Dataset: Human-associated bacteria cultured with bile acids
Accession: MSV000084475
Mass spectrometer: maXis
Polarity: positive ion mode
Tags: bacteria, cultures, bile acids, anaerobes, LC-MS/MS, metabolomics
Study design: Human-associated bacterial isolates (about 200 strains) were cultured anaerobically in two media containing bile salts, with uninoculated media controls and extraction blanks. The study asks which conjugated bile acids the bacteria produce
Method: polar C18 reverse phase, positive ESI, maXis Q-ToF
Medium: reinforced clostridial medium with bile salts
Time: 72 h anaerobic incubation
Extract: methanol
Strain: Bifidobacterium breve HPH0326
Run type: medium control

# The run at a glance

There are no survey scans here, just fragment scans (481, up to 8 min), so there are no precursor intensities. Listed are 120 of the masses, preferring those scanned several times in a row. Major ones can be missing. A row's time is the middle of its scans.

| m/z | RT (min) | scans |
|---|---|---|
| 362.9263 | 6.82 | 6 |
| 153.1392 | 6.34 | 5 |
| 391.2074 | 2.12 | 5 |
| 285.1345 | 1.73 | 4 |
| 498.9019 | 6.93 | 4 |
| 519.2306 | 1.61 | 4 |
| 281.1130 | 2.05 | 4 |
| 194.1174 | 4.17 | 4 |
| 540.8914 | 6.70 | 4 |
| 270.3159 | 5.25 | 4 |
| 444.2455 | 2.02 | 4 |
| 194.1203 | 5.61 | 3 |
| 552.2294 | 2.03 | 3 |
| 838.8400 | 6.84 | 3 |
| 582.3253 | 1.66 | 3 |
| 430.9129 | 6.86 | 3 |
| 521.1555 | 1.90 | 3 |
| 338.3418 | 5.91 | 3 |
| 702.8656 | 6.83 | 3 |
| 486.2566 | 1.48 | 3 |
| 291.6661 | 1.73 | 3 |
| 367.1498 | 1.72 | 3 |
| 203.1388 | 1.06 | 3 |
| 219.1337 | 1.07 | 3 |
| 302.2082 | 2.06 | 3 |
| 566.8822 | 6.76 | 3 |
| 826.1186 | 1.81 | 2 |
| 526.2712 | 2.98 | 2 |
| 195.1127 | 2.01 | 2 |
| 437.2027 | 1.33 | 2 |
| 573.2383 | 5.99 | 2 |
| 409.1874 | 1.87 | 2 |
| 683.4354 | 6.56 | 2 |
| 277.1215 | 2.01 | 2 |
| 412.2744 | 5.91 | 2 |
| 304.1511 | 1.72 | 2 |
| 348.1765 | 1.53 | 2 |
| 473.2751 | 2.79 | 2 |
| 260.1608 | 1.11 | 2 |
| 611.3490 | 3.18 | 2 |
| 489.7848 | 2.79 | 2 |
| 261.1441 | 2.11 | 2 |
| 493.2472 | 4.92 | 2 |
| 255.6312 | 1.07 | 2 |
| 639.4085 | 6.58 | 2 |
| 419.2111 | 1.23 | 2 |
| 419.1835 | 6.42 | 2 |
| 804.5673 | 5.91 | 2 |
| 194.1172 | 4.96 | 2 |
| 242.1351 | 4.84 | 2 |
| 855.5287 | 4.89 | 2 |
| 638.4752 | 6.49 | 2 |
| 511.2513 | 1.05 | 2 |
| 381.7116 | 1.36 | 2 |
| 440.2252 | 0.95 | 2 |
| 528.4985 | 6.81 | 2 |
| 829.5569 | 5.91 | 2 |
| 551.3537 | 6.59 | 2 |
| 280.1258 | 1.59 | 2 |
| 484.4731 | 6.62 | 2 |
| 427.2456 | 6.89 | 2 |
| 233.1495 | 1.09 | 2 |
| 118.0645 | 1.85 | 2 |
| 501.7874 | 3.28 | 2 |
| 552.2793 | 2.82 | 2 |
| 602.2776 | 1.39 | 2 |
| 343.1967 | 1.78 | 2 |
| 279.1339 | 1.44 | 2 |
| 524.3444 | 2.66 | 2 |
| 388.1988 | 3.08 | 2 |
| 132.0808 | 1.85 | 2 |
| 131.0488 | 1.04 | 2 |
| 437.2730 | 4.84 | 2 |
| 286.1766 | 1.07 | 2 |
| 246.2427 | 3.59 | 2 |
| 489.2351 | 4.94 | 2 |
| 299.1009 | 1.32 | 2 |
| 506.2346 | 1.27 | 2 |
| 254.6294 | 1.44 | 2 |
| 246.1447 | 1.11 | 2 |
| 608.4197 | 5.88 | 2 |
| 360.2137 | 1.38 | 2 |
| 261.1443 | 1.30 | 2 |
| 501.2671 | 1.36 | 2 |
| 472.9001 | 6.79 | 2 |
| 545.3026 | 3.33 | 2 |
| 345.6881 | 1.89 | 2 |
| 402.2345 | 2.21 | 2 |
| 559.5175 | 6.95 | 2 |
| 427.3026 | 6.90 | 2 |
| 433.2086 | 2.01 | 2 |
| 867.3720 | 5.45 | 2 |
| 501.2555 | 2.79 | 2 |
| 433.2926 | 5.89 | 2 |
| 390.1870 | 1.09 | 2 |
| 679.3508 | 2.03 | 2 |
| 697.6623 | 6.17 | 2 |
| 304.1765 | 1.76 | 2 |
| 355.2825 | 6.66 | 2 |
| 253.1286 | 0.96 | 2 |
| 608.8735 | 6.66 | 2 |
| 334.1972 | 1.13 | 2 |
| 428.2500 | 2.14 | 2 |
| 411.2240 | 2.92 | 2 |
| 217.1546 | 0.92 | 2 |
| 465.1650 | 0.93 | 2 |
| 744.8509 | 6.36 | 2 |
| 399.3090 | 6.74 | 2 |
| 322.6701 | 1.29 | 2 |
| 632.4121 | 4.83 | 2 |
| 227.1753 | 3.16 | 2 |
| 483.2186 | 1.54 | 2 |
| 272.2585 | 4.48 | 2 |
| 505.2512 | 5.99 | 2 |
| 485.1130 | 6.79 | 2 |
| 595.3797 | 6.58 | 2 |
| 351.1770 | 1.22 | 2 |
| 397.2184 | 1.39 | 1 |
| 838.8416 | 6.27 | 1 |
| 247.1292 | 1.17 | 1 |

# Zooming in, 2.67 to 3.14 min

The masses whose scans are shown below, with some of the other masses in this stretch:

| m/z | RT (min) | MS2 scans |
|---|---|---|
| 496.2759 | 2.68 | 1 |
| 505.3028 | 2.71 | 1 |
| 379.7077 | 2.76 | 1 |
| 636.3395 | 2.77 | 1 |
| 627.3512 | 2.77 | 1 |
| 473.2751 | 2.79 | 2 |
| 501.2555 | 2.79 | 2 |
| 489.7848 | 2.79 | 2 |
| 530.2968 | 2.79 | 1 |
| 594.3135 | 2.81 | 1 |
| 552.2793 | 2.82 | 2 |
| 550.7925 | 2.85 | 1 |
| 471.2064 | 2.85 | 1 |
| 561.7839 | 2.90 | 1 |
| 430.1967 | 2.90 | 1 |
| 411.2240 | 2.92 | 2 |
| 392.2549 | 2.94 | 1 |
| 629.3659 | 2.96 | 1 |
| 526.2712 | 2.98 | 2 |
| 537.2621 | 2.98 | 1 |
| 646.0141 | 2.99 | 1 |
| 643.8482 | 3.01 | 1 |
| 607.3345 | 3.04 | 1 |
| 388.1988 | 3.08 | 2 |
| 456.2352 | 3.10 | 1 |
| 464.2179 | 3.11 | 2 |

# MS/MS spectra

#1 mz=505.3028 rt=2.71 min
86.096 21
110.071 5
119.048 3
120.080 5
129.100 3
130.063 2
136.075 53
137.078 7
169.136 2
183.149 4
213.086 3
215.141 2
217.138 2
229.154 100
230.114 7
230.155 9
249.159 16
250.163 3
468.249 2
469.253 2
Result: Tentatively CCC(C)C(NC(=O)C1CCCN1C(=O)C(NC(=O)C(N)Cc1ccc(O)cc1)C(C)CC)C(=O)O or a related isomer (C26H40N4O6, [M+H]+). Estimated probability 0.52.
Peak formulas, by exact mass:
- 86.096: C5H12N+
- 110.071: C5H8N3+
- 120.080: C8H10N+
- 136.075: C8H10NO+
- 183.149: C10H19N2O+
- 229.154: C11H21N2O3+
- 230.114: C9H16N3O4+
- 249.159: C14H21N2O2+
Ranked candidates for C26H40N4O6 [M+H]+:
- CCC(C)C(NC(=O)C1CCCN1C(=O)C(NC(=O)C(N)Cc1ccc(O)cc1)C(C)CC)C(=O)O (0.38)
- CCC(C)C(NC(=O)C1CCCN1C(=O)C(CC(C)C)NC(=O)C(N)Cc1ccc(O)cc1)C(=O)O (in silico) (0.03)
- CCC(C)C(NC(=O)C(N)Cc1ccc(O)cc1)C(=O)N1CCCC1C(=O)NC(CC(C)C)C(=O)O (in silico) (0.03)
- none of these (0.56)

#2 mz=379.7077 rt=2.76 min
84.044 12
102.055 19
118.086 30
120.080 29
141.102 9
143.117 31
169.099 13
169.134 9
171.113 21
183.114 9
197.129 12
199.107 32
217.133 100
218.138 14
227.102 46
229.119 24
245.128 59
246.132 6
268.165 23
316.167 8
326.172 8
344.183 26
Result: Low-mass fragments fit 169.134 C9H17N2O+, 120.080 C8H10N+, 118.086 C5H12NO2+, 102.055 C4H8NO2+, 84.044 C4H6NO+. Commonly read as 120.080 (phenylalanine immonium), though other structures fit. No confident formula. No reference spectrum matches.

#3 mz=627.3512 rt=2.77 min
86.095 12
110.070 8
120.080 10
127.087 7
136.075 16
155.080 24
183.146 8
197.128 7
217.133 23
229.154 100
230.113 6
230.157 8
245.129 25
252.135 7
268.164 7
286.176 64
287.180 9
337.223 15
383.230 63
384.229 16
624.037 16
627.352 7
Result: Tentatively Isoleucine, L-prolyl-phenylalanyl-prolylglycyl-prolyl-, CCC(C)C(NC(=O)C1CCCN1C(=O)CNC(=O)C1CCCN1C(=O)C(Cc1ccccc1)NC(=O)C1CCCN1)C(=O)O or a related isomer (C32H46N6O7, [M+H]+). Estimated probability 0.69. Class: Polypeptides.
Peak formulas, by exact mass:
- 110.070: C5H8N3+
- 120.080: C8H10N+
- 127.087: C6H11N2O+
- 136.075: C6H8N4+•
- 155.080: C5H9N5O+•
- 197.128: C10H17N2O2+
- 217.133: C13H17N2O+
- 229.154: C11H21N2O3+
- 230.113: C9H16N3O4+
- 245.129: C14H17N2O2+
- 252.135: C12H18N3O3+
- 286.176: C13H24N3O4+
- 383.230: C18H31N4O5+
- 384.229: C22H30N3O3+
- 627.352: C32H47N6O7+ precursor

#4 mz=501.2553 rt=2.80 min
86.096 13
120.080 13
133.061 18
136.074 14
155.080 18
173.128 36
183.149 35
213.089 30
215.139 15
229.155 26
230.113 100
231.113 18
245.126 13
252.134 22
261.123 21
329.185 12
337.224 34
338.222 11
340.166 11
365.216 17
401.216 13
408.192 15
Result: Low-mass fragments fit 120.080 C8H10N+, 86.096 C5H12N+. Ranked ion formulas (unconfirmed): C22H37N4O9+ 0.09. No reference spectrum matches.

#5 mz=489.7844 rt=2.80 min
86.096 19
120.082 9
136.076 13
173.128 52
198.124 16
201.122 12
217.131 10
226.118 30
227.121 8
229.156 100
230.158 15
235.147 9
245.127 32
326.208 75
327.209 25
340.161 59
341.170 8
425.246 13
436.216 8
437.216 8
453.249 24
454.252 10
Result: Low-mass fragments fit 120.082 C8H10N+, 86.096 C5H12N+. Commonly read as 86.096 (leucine or isoleucine immonium), though other structures fit. No confident formula. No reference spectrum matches.

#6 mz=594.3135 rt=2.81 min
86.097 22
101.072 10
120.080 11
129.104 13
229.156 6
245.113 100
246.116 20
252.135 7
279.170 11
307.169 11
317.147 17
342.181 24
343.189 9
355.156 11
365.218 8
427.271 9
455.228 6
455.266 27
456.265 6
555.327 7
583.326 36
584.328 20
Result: Low-mass fragments fit 120.080 C8H10N+, 86.097 C5H12N+. Commonly read as 86.097 (leucine or isoleucine immonium), though other structures fit. No confident formula. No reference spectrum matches.

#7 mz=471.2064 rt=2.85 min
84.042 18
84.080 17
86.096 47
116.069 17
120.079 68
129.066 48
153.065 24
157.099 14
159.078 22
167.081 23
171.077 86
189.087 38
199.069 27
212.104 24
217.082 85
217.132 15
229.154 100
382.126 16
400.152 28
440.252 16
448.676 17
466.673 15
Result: Low-mass fragments fit 129.066 C5H9N2O2+, 86.096 C5H12N+. Commonly read as 86.096 (leucine or isoleucine immonium), though other structures fit. No confident formula. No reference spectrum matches.

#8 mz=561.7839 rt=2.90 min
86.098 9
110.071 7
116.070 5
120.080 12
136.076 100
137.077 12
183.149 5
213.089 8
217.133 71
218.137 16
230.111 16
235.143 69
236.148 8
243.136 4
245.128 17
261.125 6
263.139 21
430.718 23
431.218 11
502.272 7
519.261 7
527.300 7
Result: Low-mass fragments fit 120.080 C8H10N+, 110.071 C5H8N3+. No confident formula. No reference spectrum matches.

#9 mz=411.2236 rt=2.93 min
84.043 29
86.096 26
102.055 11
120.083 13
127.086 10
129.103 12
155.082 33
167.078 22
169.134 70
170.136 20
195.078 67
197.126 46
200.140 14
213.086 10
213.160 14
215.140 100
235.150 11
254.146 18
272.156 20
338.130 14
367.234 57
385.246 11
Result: Best ion formula, uncertain: C19H31N4O6+. A better scan would help confirm this. Estimated probability 0.77.
Peak formulas, by exact mass:
- 86.096: C5H12N+
- 102.055: C4H8NO2+
- 127.086: C6H11N2O+
- 129.103: C6H13N2O+
- 155.082: C7H11N2O2+
- 169.134: C9H17N2O+
- 195.078: C12H9N3+•
- 200.140: C9H18N3O2+
- 213.086: C9H13N2O4+
- 213.160: C11H21N2O2+
- 215.140: C10H19N2O3+
- 367.234: C18H31N4O4+ (CO2 lost)

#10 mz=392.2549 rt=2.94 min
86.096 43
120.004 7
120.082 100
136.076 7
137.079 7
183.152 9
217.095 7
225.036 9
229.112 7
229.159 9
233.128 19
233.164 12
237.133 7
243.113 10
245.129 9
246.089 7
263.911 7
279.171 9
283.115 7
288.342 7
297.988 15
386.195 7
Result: C21H34N3O4+; most likely C21H33N3O4 as [M+H]+. No structure assigned.

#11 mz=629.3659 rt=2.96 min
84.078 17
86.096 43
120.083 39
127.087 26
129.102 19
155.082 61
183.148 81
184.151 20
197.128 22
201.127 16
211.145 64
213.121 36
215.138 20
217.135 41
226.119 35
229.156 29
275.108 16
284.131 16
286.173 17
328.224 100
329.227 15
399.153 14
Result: Best ion formula, uncertain: C32H49N6O7+. Estimated probability 0.59.
Peak formulas, by exact mass:
- 86.096: C5H12N+
- 127.087: C6H11N2O+
- 129.102: C6H13N2O+
- 155.082: C7H11N2O2+
- 197.128: C10H17N2O2+
- 201.127: C14H17O+
- 211.145: C11H19N2O2+
- 213.121: C8H15N5O2+•
- 217.135: C13H17N2O+
- 226.119: C10H16N3O3+
- 229.156: C11H21N2O3+
- 275.108: C8H15N6O5+
- 284.131: C20H16N2+•
- 286.173: C8H24N5O6+
- 328.224: C16H30N3O4+
Ranked candidates:
- CCC(C)C(NC(=O)C1CCCN1C(=O)C(Cc1ccccc1)NC(=O)C1CCCN1C(=O)CN)C(=O)NC(C(=O)O)C(C)C as [M+H]+ (0.15)
- CC(C)CC1NC(=O)C2CCCN2C(=O)C(Cc2ccccc2)NC(=O)CN(C(=O)C2CC2)CC2OCCC(NC1=O)C2O as [M+NH4]+ (0.03)
- none of these (0.82)

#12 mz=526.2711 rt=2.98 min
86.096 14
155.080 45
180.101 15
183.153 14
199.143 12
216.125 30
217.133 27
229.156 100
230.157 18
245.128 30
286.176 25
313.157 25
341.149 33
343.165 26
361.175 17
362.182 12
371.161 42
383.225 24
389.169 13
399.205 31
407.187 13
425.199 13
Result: Low-mass fragments fit 86.096 C5H12N+. No confident formula. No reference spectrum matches.

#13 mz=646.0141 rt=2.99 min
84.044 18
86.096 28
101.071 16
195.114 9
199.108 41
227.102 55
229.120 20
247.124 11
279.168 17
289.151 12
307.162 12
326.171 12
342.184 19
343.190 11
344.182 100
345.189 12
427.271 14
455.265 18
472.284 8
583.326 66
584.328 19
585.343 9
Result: Low-mass fragments fit 101.071 C4H9N2O+, 86.096 C5H12N+, 84.044 C4H6NO+. Commonly read as 86.096 (leucine or isoleucine immonium), 84.044 (glutamate or glutamine fragment), though other structures fit. No confident formula. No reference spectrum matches.

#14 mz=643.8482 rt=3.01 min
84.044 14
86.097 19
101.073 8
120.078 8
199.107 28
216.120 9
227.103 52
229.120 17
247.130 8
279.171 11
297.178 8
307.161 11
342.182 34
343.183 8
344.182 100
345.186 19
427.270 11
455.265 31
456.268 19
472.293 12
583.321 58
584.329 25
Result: Low-mass fragments fit 86.097 C5H12N+, 84.044 C4H6NO+. Commonly read as 86.097 (leucine or isoleucine immonium), though other structures fit. No confident formula. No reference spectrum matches.

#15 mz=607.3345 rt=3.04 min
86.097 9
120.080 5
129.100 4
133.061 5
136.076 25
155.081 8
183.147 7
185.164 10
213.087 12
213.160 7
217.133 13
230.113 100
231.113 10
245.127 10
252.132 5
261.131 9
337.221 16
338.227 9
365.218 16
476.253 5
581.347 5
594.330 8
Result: Low-mass fragments fit 136.076 C8H10NO+, 86.097 C5H12N+. Commonly read as 136.076 (tyrosine immonium), though other structures fit. No confident formula. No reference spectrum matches.

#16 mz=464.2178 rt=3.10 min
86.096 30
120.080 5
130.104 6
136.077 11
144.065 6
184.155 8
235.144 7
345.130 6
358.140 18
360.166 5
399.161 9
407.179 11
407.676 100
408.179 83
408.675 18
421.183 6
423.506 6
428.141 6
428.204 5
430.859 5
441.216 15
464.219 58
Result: Low-mass fragments fit 144.065 C6H10NO3+, 120.080 C8H10N+, 86.096 C5H12N+. Commonly read as 86.096 (leucine or isoleucine immonium), though other structures fit. No confident formula. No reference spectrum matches.

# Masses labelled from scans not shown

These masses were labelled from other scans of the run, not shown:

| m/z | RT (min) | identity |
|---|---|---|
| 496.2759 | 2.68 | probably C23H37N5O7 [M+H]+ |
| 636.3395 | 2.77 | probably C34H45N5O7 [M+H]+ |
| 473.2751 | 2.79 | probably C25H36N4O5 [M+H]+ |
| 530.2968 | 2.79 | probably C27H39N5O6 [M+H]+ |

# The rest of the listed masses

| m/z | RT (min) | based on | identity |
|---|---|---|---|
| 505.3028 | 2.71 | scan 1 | tentatively CCC(C)C(NC(=O)C1CCCN1C(=O)C(NC(=O)C(N)Cc1ccc(O)cc1)C(C)CC)C(=O)O or an isomer, C26H40N4O6 [M+H]+ |
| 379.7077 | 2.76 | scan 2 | not assigned |
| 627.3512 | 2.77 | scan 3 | tentatively Isoleucine, L-prolyl-phenylalanyl-prolylglycyl-prolyl- or an isomer, C32H46N6O7 [M+H]+ |
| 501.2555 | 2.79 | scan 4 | not assigned |
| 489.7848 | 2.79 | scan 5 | not assigned |
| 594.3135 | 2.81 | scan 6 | not assigned |
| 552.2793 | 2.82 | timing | probably [M+Na]+ of the molecule that gives 530.2968 (C27H39N5O6) |
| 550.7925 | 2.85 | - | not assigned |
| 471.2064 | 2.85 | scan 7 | not assigned |
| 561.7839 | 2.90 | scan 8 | not assigned |
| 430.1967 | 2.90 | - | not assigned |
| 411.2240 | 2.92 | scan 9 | tentatively C19H31N4O6+ |
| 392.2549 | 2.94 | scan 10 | probably C21H33N3O4 [M+H]+ |
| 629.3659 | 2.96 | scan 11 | tentatively C32H49N6O7+ |
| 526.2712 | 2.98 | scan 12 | not assigned |
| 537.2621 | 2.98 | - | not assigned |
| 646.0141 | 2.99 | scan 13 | not assigned |
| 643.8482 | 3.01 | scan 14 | not assigned |
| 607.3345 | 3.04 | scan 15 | not assigned |
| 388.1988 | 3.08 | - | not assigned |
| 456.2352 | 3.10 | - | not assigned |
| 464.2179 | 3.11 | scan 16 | not assigned |

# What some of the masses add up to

- At 2.79 min, 2 masses probably come from one molecule, C27H39N5O6: 530.2968 [M+H]+ and 552.2793 [M+Na]+.